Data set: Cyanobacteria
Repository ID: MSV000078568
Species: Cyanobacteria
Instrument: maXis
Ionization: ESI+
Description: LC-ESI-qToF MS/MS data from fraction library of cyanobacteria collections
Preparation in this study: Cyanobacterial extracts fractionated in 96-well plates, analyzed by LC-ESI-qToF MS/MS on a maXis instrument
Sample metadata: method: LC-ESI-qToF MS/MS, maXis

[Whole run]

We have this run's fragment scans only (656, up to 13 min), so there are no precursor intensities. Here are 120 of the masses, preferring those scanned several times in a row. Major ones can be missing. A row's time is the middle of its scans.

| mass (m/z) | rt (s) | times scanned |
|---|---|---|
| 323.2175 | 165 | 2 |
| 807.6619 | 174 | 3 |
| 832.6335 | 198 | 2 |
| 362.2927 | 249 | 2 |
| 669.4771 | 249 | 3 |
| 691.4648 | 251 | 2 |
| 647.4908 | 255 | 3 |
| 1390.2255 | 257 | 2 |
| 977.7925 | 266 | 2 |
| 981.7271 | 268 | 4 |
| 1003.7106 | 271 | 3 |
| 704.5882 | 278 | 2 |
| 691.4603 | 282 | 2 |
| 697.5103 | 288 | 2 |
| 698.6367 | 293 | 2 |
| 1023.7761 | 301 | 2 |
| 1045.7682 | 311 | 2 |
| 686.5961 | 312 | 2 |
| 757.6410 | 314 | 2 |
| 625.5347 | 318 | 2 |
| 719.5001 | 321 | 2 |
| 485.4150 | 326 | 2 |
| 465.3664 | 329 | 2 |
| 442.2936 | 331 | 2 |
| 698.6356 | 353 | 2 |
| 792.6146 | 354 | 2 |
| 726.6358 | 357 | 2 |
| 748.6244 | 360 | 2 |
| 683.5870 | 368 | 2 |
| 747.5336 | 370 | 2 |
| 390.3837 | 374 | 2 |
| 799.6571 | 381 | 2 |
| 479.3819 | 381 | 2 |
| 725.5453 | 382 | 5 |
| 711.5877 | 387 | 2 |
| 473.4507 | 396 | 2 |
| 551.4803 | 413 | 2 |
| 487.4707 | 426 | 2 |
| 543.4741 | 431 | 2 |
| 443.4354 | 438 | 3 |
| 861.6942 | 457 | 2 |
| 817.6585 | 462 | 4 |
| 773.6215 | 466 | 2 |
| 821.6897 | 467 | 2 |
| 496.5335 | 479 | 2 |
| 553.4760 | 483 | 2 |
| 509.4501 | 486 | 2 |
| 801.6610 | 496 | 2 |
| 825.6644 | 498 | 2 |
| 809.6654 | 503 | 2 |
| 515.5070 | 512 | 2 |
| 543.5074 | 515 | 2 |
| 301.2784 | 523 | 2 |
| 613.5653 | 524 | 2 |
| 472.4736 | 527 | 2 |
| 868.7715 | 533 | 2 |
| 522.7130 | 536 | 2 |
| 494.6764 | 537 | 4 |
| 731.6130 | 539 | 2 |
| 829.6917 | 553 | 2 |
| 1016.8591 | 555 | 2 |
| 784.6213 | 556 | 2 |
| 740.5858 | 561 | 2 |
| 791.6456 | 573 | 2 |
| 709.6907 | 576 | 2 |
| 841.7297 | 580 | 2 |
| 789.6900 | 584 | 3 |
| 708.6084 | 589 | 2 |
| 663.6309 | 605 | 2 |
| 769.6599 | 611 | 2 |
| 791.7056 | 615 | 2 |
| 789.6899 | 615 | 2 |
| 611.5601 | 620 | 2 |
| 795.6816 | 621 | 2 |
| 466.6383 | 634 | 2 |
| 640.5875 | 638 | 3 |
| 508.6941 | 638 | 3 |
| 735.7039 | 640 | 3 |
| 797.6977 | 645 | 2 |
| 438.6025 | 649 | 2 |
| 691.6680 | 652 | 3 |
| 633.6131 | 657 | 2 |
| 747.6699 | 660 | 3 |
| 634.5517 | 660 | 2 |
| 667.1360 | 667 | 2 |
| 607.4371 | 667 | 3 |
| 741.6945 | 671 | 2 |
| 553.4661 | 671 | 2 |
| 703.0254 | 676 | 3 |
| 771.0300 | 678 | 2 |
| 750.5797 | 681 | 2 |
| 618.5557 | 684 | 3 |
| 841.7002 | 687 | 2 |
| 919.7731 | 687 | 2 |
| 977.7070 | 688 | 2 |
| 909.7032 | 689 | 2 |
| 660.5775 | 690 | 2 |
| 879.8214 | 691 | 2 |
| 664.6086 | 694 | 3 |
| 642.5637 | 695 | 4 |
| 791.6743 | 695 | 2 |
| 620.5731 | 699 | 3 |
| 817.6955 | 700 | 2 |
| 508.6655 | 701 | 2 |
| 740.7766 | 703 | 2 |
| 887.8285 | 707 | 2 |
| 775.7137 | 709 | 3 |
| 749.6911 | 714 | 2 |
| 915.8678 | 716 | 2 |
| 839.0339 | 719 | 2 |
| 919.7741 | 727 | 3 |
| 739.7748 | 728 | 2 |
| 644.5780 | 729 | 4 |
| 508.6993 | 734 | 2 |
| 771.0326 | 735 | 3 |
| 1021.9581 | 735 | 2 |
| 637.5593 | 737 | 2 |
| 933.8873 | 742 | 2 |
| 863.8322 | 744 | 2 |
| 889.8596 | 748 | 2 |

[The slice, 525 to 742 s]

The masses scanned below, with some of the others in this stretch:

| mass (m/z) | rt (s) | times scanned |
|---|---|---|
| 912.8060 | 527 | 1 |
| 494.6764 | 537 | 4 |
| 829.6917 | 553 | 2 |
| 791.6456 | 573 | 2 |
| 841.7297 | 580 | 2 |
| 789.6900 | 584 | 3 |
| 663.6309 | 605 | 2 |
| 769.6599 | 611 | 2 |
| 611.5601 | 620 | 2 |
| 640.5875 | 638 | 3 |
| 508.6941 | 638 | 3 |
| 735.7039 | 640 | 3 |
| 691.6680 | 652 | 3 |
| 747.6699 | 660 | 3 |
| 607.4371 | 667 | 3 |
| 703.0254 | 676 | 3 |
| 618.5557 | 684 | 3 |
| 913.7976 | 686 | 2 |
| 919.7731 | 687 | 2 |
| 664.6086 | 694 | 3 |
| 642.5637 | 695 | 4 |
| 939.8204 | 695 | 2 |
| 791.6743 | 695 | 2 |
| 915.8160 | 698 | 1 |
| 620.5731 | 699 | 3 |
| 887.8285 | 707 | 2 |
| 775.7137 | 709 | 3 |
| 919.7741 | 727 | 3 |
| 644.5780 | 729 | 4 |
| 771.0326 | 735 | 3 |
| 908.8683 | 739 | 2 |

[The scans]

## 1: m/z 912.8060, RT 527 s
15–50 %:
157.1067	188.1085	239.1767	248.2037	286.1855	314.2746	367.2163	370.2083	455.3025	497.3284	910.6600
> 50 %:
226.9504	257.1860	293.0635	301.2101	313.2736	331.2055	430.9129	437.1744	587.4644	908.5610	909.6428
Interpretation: Ion formula probably C58H106NO6+.

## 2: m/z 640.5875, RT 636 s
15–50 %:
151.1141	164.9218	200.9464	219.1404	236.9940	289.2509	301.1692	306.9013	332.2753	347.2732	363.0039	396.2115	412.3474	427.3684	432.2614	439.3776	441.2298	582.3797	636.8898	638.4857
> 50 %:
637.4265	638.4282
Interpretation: Ion formula probably C39H78NO5+.

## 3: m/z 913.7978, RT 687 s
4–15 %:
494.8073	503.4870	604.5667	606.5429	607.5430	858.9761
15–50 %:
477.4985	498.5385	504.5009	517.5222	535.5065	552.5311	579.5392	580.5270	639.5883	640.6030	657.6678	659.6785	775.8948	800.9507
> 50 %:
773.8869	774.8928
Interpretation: Ion formula probably C58H106NO6+. The selected precursor is its M+1 isotope peak.

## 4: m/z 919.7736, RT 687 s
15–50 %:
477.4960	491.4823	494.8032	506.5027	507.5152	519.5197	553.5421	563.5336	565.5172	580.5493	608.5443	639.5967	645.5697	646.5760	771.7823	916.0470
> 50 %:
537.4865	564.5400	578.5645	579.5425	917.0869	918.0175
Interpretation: Ion formula probably C60H103O6+.

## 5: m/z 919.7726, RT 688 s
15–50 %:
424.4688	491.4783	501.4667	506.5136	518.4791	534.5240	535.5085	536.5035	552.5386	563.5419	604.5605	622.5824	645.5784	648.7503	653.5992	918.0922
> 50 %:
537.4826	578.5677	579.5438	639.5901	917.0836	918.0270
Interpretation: Ion formula probably C58H104NaO6+.

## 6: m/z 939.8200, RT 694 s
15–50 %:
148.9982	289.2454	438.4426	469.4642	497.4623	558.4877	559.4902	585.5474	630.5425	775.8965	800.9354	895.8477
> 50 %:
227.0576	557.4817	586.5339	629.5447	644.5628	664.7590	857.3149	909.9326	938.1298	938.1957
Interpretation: Ion formula probably C60H108NO6+. The selected precursor is its M+1 isotope peak.

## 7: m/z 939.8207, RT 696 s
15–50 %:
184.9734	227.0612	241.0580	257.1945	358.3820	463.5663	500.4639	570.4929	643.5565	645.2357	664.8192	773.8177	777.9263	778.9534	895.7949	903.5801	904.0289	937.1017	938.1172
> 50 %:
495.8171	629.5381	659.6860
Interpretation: Ion formula probably C60H108NO6+. The selected precursor is its M+1 isotope peak.

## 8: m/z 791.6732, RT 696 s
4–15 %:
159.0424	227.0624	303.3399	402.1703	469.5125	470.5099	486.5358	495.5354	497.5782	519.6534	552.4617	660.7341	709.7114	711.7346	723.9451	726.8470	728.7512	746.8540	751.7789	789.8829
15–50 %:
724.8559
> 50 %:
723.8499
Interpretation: Ion formula probably C54H88NaO2+. This scan alone may not settle the call. Much of the strong signal is not assigned to this ion.

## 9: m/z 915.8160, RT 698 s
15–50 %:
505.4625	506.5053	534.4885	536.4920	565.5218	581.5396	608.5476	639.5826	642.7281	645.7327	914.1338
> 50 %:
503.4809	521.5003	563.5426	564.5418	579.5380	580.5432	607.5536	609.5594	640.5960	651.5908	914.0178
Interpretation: Ion formula probably C58H108NO6+. The selected precursor is its M+1 isotope peak.

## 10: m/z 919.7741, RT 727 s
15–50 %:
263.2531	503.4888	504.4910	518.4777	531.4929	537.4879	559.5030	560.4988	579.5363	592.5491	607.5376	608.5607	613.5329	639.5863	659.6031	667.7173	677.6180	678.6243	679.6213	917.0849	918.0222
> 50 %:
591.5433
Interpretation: Ion formula probably C60H103O6+.
Peak formulas, by exact mass: 537.4879: C34H65O4+; 559.5030: C37H67O3+; 579.5363: C37H71O4+; 591.5433: C42H71O+; 607.5376: C42H71O2+; 659.6031: C43H79O4+; 667.7173: C48H91+; 677.6180: C47H81O2+; 679.6213: C43H83O5+

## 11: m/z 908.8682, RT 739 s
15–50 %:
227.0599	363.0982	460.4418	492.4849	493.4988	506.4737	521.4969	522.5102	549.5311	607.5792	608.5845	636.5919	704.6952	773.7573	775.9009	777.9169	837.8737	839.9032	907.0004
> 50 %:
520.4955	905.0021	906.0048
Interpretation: Ion formula probably C57H114NO6+.

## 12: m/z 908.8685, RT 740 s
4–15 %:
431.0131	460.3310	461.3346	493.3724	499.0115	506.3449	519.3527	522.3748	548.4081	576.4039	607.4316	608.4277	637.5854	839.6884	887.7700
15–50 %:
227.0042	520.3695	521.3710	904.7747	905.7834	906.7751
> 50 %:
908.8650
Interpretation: Ion formula probably C57H114NO6+.

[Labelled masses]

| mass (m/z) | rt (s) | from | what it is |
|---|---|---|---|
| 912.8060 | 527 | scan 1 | tentatively C58H106NO6+ |
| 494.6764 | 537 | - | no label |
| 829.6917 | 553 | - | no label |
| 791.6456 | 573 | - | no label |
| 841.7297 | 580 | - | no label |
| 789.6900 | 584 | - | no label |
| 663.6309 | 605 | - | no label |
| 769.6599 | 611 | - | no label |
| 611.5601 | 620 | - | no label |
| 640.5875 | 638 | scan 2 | tentatively C39H78NO5+ |
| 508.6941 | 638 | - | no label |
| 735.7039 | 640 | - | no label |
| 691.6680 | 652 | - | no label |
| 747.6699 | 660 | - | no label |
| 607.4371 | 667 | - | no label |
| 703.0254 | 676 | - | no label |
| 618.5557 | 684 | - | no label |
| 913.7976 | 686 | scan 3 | perhaps an isotope peak of C58H106NO6+ |
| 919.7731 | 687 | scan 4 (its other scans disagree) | tentatively C60H103O6+ |
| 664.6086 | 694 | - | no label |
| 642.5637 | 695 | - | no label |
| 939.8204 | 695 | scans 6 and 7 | perhaps an isotope peak of C60H108NO6+ |
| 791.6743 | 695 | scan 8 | tentatively C54H88NaO2+ (the spectrum may be mixed) |
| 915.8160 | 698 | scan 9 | perhaps an isotope peak of C58H108NO6+ |
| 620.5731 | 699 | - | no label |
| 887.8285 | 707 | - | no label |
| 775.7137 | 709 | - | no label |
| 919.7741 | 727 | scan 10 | tentatively C60H103O6+ |
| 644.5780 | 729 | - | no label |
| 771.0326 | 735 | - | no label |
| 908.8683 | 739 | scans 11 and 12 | tentatively C57H114NO6+ |